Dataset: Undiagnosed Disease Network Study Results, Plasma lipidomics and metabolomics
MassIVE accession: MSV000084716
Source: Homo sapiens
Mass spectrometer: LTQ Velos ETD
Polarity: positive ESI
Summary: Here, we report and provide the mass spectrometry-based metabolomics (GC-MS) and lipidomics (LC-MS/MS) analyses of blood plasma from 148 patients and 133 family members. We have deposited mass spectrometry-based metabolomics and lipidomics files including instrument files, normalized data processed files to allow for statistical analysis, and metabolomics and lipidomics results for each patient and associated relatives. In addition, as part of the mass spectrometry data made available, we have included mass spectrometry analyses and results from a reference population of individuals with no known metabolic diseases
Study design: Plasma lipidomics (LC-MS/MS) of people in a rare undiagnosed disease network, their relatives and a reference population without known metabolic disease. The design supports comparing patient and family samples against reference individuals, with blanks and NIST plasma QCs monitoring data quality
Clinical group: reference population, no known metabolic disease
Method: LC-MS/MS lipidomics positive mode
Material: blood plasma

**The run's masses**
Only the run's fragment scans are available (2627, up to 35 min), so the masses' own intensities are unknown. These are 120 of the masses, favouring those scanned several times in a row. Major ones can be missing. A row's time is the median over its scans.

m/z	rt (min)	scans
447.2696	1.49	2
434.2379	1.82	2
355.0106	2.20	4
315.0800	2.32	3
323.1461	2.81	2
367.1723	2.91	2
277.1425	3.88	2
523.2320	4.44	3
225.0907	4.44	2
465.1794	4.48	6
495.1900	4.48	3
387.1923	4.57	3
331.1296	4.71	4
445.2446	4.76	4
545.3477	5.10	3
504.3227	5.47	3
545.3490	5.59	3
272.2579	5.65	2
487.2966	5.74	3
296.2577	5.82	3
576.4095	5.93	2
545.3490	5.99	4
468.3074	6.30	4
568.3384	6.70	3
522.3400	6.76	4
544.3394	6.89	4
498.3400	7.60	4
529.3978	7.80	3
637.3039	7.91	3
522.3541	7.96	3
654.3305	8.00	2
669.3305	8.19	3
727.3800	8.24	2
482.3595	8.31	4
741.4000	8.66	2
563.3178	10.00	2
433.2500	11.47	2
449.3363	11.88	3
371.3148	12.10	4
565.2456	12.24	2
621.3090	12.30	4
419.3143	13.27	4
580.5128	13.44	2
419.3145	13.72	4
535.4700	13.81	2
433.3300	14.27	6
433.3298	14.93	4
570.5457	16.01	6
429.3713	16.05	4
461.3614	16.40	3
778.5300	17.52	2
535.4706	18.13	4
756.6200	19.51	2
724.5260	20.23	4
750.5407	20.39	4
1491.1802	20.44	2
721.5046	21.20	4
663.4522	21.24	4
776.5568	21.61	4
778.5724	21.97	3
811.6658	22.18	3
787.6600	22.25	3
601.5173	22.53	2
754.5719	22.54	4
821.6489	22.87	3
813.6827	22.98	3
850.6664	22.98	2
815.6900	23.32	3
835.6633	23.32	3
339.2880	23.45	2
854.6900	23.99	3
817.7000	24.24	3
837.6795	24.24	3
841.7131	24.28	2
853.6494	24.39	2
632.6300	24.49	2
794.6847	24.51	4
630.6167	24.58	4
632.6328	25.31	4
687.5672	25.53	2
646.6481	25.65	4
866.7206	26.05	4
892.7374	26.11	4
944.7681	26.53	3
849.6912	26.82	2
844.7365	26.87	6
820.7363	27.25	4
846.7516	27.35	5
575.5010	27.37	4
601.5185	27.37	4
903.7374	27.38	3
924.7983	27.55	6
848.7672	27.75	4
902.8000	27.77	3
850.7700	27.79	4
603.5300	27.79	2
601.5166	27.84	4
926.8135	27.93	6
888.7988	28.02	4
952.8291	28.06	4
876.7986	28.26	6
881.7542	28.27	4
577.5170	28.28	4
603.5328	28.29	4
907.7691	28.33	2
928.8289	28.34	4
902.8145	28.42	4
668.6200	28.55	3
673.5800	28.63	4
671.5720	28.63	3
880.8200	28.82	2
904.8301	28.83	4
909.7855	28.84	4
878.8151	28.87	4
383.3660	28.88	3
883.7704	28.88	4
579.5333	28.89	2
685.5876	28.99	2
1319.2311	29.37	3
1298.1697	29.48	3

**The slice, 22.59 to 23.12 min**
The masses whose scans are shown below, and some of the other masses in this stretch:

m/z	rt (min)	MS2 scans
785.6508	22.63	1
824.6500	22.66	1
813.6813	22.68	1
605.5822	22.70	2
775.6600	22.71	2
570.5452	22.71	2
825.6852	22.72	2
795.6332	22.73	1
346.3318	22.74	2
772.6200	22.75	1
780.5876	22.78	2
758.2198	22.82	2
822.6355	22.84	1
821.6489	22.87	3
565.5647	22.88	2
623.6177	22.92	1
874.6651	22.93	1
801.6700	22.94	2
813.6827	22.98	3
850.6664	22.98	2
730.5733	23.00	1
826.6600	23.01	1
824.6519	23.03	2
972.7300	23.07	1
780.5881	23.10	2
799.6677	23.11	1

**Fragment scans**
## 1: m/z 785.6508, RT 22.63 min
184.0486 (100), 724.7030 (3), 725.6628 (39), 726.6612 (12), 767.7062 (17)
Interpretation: C45H90N2O6P+; most likely C45H89N2O6P as [M+H]+. No structure assigned.

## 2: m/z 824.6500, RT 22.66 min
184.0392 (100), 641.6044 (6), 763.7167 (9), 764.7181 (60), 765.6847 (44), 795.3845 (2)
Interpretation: Best ion formula, uncertain: C48H91NO7P+. A better scan would help confirm this.

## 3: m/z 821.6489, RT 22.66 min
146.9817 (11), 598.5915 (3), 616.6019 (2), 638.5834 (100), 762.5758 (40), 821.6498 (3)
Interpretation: Fragment formulas: 762.5758 C43H82NNaO6P+, 146.9817 C2H5NaO4P+. C46H91N2NaO6P+; most likely C46H91N2O6P as [M+Na]+. No structure assigned. Likely class: Sphingolipids.

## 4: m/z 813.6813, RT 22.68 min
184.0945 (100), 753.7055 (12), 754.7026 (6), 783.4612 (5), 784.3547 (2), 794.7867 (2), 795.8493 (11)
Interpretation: Best ion formula, uncertain: C47H94N2O6P+. A better scan would help confirm this.

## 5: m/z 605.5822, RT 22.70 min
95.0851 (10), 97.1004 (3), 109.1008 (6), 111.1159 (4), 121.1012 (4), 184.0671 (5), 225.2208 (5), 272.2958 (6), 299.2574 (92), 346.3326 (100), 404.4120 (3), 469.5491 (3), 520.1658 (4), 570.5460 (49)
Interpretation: Neutral losses: H2O + NH3 to 570.5460. Low-mass fragments fit 109.1008 C8H13+, 95.0851 C7H11+.

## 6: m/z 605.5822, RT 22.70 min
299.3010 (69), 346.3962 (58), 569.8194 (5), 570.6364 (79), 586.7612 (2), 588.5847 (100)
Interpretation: Reads as inorganic or metal-containing ion.

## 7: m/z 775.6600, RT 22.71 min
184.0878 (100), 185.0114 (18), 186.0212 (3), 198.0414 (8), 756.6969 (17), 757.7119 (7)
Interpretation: Tentatively the lipid PE-Cer 42:1;O2 (C44H89N2O6P, [M+H]+). What was isolated is the M+2 isotope of that ion.

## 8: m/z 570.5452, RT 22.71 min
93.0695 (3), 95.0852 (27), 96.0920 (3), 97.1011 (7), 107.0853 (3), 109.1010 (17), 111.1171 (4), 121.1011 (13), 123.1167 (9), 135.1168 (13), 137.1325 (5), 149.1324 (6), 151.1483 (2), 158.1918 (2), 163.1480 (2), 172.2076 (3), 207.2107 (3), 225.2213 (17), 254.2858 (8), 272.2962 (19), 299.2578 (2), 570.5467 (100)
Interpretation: Best ion formula, uncertain: C35H72NO4+. A better scan would help confirm this.

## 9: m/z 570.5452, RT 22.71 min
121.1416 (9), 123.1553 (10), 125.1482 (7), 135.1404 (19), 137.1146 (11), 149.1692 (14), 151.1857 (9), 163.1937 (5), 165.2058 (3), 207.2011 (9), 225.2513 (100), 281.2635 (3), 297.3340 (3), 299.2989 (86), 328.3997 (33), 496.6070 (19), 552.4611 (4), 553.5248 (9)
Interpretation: Best ion formula, uncertain: C35H72NO4+. A better scan would help confirm this.

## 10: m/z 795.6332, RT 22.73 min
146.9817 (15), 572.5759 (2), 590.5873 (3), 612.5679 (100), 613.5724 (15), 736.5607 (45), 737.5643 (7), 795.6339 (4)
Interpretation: Neutral losses: C3H9N to 736.5607. Fragment formulas: 736.5607 C41H80NNaO6P+, 146.9817 C2H5NaO4P+. C44H89N2NaO6P+; most likely C44H89N2O6P as [M+Na]+. No structure assigned. Likely class: Sphingolipids.

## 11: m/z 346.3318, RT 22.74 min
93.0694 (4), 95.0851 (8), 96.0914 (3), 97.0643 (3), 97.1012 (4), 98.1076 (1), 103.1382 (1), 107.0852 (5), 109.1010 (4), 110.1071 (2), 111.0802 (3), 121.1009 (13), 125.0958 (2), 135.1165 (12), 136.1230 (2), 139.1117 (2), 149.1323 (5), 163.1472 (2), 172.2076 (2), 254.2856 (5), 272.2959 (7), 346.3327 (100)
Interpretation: Low-mass fragments fit 135.1165 C10H15+, 121.1009 C9H13+, 107.0852 C8H11+, 97.1012 C7H13+, 95.0851 C7H11+. Tentative formulas, best first: C20H44NO3+, score 0.25.

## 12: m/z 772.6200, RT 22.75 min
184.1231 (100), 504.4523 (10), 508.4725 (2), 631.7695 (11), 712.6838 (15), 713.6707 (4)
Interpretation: Best ion formula, uncertain: C44H87NO7P+.

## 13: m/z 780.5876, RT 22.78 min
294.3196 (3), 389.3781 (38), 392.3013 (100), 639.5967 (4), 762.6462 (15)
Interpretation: Best ion formula, uncertain: C45H83NO7P+.

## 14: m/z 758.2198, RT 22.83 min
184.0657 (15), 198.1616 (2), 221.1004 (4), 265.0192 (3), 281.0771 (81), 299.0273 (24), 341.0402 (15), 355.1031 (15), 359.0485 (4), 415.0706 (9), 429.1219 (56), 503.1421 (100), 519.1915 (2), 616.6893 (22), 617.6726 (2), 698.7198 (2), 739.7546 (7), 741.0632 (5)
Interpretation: Reads as siloxane background ion. A better scan would help confirm this.

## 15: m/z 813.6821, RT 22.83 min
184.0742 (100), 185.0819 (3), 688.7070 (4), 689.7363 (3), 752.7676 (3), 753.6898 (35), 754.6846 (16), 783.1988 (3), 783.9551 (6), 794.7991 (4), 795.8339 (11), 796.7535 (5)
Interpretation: sphingomyelin; SM 42:2;O2; C47H93N2O6P; [M+H]+.

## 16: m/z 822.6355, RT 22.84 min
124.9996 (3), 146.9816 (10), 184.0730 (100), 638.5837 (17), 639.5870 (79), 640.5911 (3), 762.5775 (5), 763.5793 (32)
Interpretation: Peaks explained: 639.5870 C47H75+, 184.0730 C5H15NO4P+. Tentatively the lipid PC O-40:5 (C48H88NO7P, [M+H]+).

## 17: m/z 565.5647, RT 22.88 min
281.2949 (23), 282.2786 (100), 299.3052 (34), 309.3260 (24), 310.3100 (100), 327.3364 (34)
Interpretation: Assigned ions: 310.3100 C20H40NO+, 299.3052 C18H39N2O+, 282.2786 C18H36NO+. Likely N-[2-(hexadecanoylamino)ethyl]octadecanamide, CCCCCCCCCCCCCCCCCC(=O)NCCNC(=O)CCCCCCCCCCCCCCC or a close isomer (C36H72N2O2, [M+H]+). Likely class: Fatty Acyls.

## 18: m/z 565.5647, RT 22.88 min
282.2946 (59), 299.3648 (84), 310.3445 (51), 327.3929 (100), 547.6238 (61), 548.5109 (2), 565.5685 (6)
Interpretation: Best ion formula, uncertain: C36H73N2O2+. A better scan would help confirm this. Much of the strong signal is not assigned to this ion.

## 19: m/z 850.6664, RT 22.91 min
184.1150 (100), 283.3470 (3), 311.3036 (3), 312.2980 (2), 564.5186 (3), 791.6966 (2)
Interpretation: The ion is C50H93NO7P+. A better scan would help confirm this. Much of the strong signal is not assigned to this ion.

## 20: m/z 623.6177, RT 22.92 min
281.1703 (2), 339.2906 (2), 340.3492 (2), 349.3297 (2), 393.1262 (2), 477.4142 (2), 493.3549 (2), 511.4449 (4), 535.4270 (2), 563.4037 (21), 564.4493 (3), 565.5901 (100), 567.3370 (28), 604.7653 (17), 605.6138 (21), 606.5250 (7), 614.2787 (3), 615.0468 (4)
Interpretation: Reads as inorganic or metal-containing ion. A better scan would help confirm this.

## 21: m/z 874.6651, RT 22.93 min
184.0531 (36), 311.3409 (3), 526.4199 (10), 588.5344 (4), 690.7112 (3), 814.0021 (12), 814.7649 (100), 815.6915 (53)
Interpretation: Best ion formula, uncertain: C52H93NO7P+. A better scan would help confirm this. Much of the strong signal is not assigned to this ion.

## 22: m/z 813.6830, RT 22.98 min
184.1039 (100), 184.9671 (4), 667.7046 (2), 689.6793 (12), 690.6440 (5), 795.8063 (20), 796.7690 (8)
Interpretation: Best ion formula, uncertain: C47H94N2O6P+. A better scan would help confirm this. Much of the strong signal is not assigned to this ion.

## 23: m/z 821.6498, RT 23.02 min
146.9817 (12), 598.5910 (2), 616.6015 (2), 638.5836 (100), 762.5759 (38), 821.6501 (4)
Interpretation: C46H91N2NaO6P+; most likely C46H91N2O6P as [M+Na]+. No structure assigned. Likely class: Sphingolipids.

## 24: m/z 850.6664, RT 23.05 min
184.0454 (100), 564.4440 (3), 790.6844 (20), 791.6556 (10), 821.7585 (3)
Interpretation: Best ion formula, uncertain: C50H93NO7P+. A better scan would help confirm this.

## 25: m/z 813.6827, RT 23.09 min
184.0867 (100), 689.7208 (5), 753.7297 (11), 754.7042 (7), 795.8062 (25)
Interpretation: Best ion formula, uncertain: C47H94N2O6P+. A better scan would help confirm this.

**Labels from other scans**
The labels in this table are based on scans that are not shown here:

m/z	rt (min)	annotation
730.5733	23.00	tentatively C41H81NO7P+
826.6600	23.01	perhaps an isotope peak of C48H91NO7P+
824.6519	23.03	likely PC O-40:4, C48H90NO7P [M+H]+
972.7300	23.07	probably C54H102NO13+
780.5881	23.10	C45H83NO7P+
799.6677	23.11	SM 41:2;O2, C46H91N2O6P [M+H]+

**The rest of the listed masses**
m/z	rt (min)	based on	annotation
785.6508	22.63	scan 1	probably C45H89N2O6P [M+H]+
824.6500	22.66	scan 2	tentatively C48H91NO7P+
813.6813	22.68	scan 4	tentatively C47H94N2O6P+
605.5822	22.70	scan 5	unknown
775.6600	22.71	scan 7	perhaps an isotope peak of C44H90N2O6P+
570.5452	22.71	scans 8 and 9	tentatively C35H72NO4+
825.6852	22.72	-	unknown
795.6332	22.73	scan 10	probably C44H89N2O6P [M+Na]+
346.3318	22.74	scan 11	unknown
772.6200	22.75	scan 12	tentatively C44H87NO7P+
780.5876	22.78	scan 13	tentatively C45H83NO7P+
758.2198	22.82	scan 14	probably a siloxane background ion
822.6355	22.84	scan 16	tentatively PC O-40:5, C48H88NO7P [M+H]+
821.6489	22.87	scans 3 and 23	probably C46H91N2O6P [M+Na]+
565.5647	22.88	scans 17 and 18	likely N-[2-(hexadecanoylamino)ethyl]octadecanamide or an isomer, C36H72N2O2 [M+H]+, usually a lab contaminant
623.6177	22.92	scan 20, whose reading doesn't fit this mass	unknown
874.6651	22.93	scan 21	tentatively C52H93NO7P+ (the spectrum may be mixed)
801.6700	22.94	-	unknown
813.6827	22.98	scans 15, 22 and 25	SM 42:2;O2, C47H93N2O6P [M+H]+
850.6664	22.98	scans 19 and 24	probably C50H93NO7P+ (the spectrum may be mixed)